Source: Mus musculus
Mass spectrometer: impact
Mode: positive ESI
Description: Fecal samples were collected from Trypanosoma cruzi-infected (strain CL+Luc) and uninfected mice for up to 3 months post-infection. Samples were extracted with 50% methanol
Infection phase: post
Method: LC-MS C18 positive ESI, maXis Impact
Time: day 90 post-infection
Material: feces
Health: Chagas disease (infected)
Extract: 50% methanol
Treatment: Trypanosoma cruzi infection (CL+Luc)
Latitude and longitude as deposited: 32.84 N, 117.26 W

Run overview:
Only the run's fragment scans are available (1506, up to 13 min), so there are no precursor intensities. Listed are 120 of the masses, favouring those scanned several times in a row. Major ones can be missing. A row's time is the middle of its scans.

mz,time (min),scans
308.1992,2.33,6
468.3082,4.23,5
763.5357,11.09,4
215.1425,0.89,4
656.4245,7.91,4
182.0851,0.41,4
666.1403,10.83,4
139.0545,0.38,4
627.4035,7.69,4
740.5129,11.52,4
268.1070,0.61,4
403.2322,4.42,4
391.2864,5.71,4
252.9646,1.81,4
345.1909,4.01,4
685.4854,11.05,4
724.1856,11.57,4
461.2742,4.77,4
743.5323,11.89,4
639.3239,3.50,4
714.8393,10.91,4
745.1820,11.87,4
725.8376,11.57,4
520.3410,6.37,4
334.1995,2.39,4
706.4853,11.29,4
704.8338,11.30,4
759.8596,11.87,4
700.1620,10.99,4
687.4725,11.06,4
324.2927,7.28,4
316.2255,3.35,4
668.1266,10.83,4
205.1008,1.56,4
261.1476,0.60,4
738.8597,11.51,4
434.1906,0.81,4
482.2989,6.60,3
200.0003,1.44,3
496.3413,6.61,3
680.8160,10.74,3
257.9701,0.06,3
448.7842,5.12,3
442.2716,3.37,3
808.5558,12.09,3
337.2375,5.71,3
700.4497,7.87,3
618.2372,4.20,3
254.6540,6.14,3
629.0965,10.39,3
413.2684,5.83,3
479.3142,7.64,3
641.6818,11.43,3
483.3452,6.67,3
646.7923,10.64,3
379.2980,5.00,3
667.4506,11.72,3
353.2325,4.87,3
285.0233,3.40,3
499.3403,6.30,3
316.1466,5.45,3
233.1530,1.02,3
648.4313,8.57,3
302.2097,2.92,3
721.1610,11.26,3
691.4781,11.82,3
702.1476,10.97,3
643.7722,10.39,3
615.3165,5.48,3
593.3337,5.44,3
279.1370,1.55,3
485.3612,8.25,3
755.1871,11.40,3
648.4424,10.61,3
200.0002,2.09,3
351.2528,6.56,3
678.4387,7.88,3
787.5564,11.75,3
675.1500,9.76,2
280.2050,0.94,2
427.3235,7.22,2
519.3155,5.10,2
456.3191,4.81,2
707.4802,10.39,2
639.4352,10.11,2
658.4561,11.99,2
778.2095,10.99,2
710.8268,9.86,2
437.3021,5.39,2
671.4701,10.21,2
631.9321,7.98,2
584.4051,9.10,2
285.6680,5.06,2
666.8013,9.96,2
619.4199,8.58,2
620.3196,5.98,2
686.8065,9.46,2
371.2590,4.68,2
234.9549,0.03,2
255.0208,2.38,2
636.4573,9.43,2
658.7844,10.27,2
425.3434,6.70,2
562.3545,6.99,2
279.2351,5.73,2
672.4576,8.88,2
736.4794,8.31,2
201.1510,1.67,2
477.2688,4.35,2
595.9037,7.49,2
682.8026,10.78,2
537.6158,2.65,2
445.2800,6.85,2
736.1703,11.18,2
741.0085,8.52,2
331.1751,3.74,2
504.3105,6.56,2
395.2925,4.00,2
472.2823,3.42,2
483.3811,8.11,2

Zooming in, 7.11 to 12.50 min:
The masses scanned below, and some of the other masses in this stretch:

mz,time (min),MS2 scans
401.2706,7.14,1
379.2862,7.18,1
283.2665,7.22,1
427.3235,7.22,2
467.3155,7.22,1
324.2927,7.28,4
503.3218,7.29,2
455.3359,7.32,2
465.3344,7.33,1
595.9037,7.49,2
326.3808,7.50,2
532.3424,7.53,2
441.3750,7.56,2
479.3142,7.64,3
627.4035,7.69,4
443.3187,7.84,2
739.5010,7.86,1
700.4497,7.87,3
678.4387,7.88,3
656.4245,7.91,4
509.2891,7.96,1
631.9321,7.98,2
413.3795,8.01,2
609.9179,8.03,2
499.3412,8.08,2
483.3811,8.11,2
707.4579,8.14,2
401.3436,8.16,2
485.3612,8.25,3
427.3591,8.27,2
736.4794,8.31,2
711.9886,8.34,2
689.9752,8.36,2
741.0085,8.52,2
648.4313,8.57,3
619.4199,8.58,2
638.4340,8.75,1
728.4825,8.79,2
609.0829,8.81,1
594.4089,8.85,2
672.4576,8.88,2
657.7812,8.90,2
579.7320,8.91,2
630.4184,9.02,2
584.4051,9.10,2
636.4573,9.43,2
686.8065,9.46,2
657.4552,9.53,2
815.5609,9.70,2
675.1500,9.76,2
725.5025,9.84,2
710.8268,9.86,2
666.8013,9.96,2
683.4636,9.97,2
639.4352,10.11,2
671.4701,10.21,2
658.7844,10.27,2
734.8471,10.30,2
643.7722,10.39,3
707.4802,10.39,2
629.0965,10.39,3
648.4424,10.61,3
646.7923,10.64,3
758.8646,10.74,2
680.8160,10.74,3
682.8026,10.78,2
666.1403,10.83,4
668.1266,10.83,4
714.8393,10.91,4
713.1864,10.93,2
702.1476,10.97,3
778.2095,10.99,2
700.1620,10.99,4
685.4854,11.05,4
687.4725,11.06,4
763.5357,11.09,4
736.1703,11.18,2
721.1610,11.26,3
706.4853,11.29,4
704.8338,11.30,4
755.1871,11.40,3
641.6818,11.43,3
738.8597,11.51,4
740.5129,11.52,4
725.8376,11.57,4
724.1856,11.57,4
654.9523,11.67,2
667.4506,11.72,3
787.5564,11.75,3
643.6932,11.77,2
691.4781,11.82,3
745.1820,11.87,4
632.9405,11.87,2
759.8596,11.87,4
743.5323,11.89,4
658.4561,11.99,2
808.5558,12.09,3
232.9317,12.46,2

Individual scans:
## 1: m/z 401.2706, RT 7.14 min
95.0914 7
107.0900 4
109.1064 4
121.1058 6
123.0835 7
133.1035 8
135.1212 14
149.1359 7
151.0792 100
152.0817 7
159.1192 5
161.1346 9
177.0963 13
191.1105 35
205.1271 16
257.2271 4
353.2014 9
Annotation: Ion formula probably C25H37O4+. This scan alone may not settle the call. Much of the strong signal is not assigned to this ion.

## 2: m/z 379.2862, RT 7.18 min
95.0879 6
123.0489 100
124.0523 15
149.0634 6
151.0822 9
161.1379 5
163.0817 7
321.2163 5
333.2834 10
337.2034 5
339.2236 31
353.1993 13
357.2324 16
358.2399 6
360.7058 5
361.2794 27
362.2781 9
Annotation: C23H39O4+; most likely C23H38O4 as [M+H]+. No structure assigned. Much of the strong signal is not assigned to this ion.

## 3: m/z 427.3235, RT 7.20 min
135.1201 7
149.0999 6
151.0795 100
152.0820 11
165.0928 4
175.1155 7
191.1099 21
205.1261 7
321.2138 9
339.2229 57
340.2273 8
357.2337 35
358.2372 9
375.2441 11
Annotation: C28H43O3+; most likely C28H42O3 as [M+H]+. No structure assigned. Much of the strong signal is not assigned to this ion.

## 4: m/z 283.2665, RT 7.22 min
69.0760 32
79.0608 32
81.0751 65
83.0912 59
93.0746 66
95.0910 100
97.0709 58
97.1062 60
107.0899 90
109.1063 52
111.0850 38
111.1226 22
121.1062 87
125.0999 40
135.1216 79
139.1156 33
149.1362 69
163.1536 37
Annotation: Ion formula probably C18H35O2+. This scan alone may not settle the call. Much of the strong signal is not assigned to this ion.

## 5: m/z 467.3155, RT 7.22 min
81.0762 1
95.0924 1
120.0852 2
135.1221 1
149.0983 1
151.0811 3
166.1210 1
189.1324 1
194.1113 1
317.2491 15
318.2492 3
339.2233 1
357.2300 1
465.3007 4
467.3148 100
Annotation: Ion formula probably C28H44NaO4+. This scan alone may not settle the call.
Peak formulas, by exact mass: 149.0983 C10H13O+ | 467.3148 C28H44NaO4+ precursor

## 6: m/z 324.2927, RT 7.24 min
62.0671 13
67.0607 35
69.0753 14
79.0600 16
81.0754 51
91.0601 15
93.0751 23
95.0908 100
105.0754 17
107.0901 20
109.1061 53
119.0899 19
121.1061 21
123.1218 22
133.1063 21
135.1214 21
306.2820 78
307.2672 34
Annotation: Ion formula probably C20H38NO2+. This scan alone may not settle the call. Much of the strong signal is not assigned to this ion.

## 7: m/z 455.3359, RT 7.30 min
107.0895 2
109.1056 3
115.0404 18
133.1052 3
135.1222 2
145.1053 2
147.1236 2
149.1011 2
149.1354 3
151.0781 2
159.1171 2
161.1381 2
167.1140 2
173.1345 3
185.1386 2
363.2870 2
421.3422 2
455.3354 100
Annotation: Ion formula probably C24H48NaO6+. This scan alone may not settle the call.

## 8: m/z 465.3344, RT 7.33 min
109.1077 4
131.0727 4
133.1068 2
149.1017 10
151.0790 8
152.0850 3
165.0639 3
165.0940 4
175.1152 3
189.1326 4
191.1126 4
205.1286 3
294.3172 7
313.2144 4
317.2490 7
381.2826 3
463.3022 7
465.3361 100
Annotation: Ion formula probably C29H46NaO3+. This ion alone may not settle the call.

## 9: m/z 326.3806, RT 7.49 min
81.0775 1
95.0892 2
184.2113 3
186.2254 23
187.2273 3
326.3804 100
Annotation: Ion formula probably C22H48N+. This scan alone may not settle the call.

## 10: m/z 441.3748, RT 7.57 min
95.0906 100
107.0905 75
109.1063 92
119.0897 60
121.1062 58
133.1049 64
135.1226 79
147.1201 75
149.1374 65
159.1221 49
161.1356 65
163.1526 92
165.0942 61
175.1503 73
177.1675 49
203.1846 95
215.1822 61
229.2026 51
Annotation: Ion formula C30H49O2+; adduct and structure open. This scan alone may not settle the call. Much of the strong signal is not assigned to this ion.

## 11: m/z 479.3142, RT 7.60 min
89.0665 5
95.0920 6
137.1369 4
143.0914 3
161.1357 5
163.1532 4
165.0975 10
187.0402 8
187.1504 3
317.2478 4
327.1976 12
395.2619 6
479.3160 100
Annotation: Ion formula probably C29H44NaO4+. This scan alone may not settle the call.

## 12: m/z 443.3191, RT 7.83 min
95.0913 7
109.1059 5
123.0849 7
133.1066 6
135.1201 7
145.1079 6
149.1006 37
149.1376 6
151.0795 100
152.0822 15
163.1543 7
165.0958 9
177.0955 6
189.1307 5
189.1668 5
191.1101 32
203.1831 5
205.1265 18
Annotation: Ion formula probably C28H43O4+. This scan alone may not settle the call. Much of the strong signal is not assigned to this ion.

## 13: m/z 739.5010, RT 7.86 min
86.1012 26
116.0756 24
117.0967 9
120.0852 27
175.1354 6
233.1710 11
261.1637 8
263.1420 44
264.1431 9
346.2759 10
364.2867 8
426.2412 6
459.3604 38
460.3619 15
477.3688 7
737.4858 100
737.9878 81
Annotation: Ion formula C42H67N4O7+; adduct and structure open. This scan alone may not settle the call.

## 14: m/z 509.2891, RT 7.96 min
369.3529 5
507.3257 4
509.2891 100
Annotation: Ion formula C29H42NaO6+; adduct and structure open. This ion alone may not settle the call.

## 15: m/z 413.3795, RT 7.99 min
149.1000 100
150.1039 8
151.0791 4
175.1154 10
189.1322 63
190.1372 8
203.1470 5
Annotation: Ion formula probably C29H49O+. This scan alone may not settle the call. Much of the strong signal is not assigned to this ion.

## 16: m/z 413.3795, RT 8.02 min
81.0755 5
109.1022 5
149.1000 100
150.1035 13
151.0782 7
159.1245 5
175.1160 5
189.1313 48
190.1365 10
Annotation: Ion formula probably C29H49O+. This scan alone may not settle the call. Much of the strong signal is not assigned to this ion.

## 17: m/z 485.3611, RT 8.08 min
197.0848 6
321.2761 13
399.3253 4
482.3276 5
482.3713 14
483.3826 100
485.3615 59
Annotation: Ion formula probably C29H50NaO4+. This ion alone may not settle the call. Much of the strong signal is not assigned to this ion.

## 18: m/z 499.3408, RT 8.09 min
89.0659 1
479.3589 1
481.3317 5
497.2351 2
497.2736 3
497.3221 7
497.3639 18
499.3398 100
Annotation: C29H48NaO5+; most likely C29H48O5 as [M+Na]+. No structure assigned.

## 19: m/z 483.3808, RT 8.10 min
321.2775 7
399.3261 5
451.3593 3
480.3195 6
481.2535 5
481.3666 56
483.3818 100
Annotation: Ion formula probably C30H52NaO3+. This scan alone may not settle the call.

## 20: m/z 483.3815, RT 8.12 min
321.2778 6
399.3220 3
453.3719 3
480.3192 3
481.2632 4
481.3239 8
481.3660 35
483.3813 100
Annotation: Ion formula probably C30H52NaO3+. This scan alone may not settle the call.

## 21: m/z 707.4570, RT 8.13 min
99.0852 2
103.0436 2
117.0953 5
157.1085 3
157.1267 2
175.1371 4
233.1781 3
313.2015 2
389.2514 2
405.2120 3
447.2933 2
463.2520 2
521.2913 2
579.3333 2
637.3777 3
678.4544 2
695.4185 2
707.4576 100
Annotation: Ion formula probably C34H68NaO13+. This scan alone may not settle the call.

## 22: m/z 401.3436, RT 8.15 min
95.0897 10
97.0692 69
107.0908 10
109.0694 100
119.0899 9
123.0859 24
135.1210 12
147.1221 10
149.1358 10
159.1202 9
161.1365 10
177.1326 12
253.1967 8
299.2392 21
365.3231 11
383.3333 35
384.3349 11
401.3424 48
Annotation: C27H45O2+; most likely C27H44O2 as [M+H]+. No structure assigned. Much of the strong signal is not assigned to this ion.

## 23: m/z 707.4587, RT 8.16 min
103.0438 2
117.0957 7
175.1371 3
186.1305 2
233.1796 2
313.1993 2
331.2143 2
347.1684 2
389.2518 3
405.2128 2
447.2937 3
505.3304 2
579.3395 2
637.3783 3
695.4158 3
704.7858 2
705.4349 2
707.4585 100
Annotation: Ion formula probably C34H68NaO13+. This scan alone may not settle the call.

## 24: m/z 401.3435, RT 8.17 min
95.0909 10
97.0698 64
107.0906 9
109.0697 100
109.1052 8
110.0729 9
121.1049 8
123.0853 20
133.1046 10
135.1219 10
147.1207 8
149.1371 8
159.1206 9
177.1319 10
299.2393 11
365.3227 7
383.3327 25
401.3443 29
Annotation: C27H45O2+; most likely C27H44O2 as [M+H]+. No structure assigned. Much of the strong signal is not assigned to this ion.

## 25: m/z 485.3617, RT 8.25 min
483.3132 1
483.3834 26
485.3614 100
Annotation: Ion formula C29H50NaO4+; adduct and structure open. This ion alone may not settle the call.

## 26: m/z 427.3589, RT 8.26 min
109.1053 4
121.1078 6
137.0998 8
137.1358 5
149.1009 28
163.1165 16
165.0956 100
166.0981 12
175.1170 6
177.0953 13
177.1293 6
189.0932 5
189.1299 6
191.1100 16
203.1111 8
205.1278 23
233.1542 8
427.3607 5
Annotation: Ion formula probably C29H47O2+. This scan alone may not settle the call. Much of the strong signal is not assigned to this ion.

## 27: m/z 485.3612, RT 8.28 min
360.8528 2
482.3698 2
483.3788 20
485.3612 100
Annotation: Ion formula C29H50NaO4+; adduct and structure open. This ion alone may not settle the call.

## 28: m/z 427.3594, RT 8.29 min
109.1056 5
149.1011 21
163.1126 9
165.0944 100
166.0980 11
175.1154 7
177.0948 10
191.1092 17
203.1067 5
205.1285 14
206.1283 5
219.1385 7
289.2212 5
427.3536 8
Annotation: Ion formula probably C29H47O2+. This scan alone may not settle the call. Much of the strong signal is not assigned to this ion.

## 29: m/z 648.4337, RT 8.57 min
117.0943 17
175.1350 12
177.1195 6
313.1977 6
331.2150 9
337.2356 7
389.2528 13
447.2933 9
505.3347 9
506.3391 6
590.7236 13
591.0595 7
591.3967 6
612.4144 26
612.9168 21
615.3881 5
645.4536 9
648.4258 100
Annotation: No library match. Formula: undetermined. Mass differences fit 2 H2O to 612.4144.

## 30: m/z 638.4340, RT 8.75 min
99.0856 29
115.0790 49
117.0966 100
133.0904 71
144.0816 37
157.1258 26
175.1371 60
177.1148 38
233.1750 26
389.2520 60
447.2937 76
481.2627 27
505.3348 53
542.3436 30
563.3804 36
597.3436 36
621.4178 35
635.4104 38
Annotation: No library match. Formula: undetermined.

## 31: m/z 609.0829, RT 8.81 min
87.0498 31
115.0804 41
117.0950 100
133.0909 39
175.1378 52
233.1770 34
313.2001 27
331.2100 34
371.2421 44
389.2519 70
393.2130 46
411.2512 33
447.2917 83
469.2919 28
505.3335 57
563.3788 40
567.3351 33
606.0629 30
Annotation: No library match. Formula: undetermined.

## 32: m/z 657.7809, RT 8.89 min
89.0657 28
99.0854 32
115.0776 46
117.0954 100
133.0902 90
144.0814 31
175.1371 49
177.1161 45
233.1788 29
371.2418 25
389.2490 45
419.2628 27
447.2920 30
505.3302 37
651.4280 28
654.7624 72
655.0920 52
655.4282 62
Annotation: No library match. Formula: undetermined.

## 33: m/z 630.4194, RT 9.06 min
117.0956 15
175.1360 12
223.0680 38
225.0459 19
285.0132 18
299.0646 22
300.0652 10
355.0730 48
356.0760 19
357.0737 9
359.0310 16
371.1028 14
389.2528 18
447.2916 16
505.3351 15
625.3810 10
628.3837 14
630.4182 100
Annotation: Reads as siloxane background ion.

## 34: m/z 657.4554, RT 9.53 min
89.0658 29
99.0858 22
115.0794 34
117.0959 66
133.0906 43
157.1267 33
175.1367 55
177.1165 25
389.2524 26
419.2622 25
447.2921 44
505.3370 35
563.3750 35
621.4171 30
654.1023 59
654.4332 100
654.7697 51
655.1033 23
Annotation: Ion formula probably C34H66NaO10+. This spectrum alone may not be enough to confirm it. Much of the strong signal is not assigned to this ion.

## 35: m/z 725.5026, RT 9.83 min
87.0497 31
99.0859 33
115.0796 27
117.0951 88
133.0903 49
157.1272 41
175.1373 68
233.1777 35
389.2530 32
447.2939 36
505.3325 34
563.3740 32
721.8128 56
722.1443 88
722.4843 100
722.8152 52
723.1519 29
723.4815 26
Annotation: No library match. Formula: undetermined.

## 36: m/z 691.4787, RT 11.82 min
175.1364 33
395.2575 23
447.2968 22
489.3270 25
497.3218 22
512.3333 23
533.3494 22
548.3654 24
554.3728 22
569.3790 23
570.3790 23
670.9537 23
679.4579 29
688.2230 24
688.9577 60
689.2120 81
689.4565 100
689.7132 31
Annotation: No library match. Formula: undetermined.

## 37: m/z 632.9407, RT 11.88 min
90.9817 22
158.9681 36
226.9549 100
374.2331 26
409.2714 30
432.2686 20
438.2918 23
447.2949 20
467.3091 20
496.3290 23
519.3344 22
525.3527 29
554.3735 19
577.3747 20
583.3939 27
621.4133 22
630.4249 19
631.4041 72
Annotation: Reads as inorganic or metal-containing ion. This scan alone may not settle the call.

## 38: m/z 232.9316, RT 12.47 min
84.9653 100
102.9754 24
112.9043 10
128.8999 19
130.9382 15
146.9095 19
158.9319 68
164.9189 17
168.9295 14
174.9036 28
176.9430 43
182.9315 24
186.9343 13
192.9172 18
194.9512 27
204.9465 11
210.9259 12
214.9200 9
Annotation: Reads as inorganic or metal-containing ion.

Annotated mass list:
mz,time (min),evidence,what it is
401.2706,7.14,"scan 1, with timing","tentatively C25H37O4+ (the spectrum may be mixed), though it may just be [M+Na]+ of the molecule that gives 379.2862 (C23H38O4)"
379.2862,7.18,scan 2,probably C23H38O4 [M+H]+ (the spectrum may be mixed)
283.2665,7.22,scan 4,tentatively C18H35O2+ (the spectrum may be mixed)
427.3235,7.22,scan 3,probably C28H42O3 [M+H]+ (the spectrum may be mixed)
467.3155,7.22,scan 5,tentatively C28H44NaO4+
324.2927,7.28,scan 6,tentatively C20H38NO2+ (the spectrum may be mixed)
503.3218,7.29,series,"probably a PEG-type polymer or detergent, one of a series 44.026 Da apart in neutral mass"
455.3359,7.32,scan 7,tentatively C24H48NaO6+
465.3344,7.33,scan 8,tentatively C29H46NaO3+
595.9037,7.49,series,"probably a PEG-type polymer or detergent, one of a series 44.026 Da apart in neutral mass"
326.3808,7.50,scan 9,tentatively C22H48N+
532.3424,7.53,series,"probably a PEG-type polymer or detergent, one of a series 44.026 Da apart in neutral mass"
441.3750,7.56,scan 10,probably C30H49O2+ (the spectrum may be mixed)
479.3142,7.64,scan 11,tentatively C29H44NaO4+
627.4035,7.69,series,"probably a PEG-type polymer or detergent, one of a series 44.026 Da apart in neutral mass"
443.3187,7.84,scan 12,tentatively C28H43O4+ (the spectrum may be mixed)
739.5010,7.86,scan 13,probably C42H67N4O7+
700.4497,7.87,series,"probably a PEG-type polymer or detergent, one of a series 44.026 Da apart in neutral mass"
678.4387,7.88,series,"probably a PEG-type polymer or detergent, one of a series 44.026 Da apart in neutral mass"
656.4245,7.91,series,"probably a PEG-type polymer or detergent, one of a series 44.026 Da apart in neutral mass"
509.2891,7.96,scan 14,probably C29H42NaO6+
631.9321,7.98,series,"probably a PEG-type polymer or detergent, one of a series 44.026 Da apart in neutral mass"
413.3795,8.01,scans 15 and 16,tentatively C29H49O+ (the spectrum may be mixed)
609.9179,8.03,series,"probably a PEG-type polymer or detergent, one of a series 44.026 Da apart in neutral mass"
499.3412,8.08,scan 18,probably C29H48O5 [M+Na]+
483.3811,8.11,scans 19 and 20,tentatively C30H52NaO3+
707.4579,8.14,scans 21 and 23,"tentatively C34H68NaO13+, in a PEG-type series, so probably a contaminant"
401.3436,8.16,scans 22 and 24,probably C27H44O2 [M+H]+ (the spectrum may be mixed)
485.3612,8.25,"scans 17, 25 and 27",tentatively C29H50NaO4+ (the spectrum may be mixed)
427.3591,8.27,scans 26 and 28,tentatively C29H47O2+ (the spectrum may be mixed)
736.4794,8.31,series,"probably a PEG-type polymer or detergent, one of a series 44.026 Da apart in neutral mass"
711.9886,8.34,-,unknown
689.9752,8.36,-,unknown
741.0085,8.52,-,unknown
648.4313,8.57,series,"probably a PEG-type polymer or detergent, one of a series 44.026 Da apart in neutral mass"
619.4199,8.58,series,"probably a PEG-type polymer or detergent, one of a series 44.026 Da apart in neutral mass"
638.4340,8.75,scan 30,unknown
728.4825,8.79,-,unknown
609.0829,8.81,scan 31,unknown
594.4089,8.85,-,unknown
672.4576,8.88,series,"probably a PEG-type polymer or detergent, one of a series 44.026 Da apart in neutral mass"
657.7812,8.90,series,"probably a PEG-type polymer or detergent, one of a series 44.026 Da apart in neutral mass"
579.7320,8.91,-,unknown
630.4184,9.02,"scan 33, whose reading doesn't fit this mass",unknown
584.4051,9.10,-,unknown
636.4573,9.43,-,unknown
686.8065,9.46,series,"probably a PEG-type polymer or detergent, one of a series 44.026 Da apart in neutral mass"
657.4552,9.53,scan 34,"tentatively C34H66NaO10+ (the spectrum may be mixed), in a PEG-type series, so probably a contaminant"
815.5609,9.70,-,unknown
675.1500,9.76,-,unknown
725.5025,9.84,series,"probably a PEG-type polymer or detergent, one of a series 44.026 Da apart in neutral mass"
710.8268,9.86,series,"probably a PEG-type polymer or detergent, one of a series 44.026 Da apart in neutral mass"
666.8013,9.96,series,"probably a PEG-type polymer or detergent, one of a series 44.026 Da apart in neutral mass"
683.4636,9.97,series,"probably a PEG-type polymer or detergent, one of a series 44.026 Da apart in neutral mass"
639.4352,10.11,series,"probably a PEG-type polymer or detergent, one of a series 44.026 Da apart in neutral mass"
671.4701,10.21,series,"probably a PEG-type polymer or detergent, one of a series 44.026 Da apart in neutral mass"
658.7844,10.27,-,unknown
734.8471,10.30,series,"probably a PEG-type polymer or detergent, one of a series 44.026 Da apart in neutral mass"
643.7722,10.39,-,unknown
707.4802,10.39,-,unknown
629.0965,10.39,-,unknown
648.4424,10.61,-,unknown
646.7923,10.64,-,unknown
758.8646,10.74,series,"probably a PEG-type polymer or detergent, one of a series 44.026 Da apart in neutral mass"
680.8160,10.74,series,"probably a PEG-type polymer or detergent, one of a series 44.026 Da apart in neutral mass"
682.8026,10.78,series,"probably a PEG-type polymer or detergent, one of a series 44.026 Da apart in neutral mass"
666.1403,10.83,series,"probably a PEG-type polymer or detergent, one of a series 44.026 Da apart in neutral mass"
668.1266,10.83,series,"probably a PEG-type polymer or detergent, one of a series 44.026 Da apart in neutral mass"
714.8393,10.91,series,"probably a PEG-type polymer or detergent, one of a series 44.026 Da apart in neutral mass"
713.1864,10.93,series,"probably a PEG-type polymer or detergent, one of a series 44.026 Da apart in neutral mass"
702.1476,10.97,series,"probably a PEG-type polymer or detergent, one of a series 44.026 Da apart in neutral mass"
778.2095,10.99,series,"probably a PEG-type polymer or detergent, one of a series 44.026 Da apart in neutral mass"
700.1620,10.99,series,"probably a PEG-type polymer or detergent, one of a series 44.026 Da apart in neutral mass"
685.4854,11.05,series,"probably a PEG-type polymer or detergent, one of a series 44.026 Da apart in neutral mass"
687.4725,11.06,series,"probably a PEG-type polymer or detergent, one of a series 44.026 Da apart in neutral mass"
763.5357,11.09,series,"probably a PEG-type polymer or detergent, one of a series 44.026 Da apart in neutral mass"
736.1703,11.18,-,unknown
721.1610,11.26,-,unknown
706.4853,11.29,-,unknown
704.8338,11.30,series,"probably a PEG-type polymer or detergent, one of a series 44.026 Da apart in neutral mass"
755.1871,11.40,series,"probably a PEG-type polymer or detergent, one of a series 44.026 Da apart in neutral mass"
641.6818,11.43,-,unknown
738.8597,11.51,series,"probably a PEG-type polymer or detergent, one of a series 44.026 Da apart in neutral mass"
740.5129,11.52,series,"probably a PEG-type polymer or detergent, one of a series 44.026 Da apart in neutral mass"
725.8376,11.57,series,"probably a PEG-type polymer or detergent, one of a series 44.026 Da apart in neutral mass"
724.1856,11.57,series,"probably a PEG-type polymer or detergent, one of a series 44.026 Da apart in neutral mass"
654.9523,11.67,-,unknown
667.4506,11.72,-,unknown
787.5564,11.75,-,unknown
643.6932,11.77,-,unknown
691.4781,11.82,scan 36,unknown
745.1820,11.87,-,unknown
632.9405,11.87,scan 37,probably an inorganic or metal-containing ion
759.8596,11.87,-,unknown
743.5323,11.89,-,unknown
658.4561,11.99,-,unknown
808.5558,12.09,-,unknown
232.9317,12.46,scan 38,probably an inorganic or metal-containing ion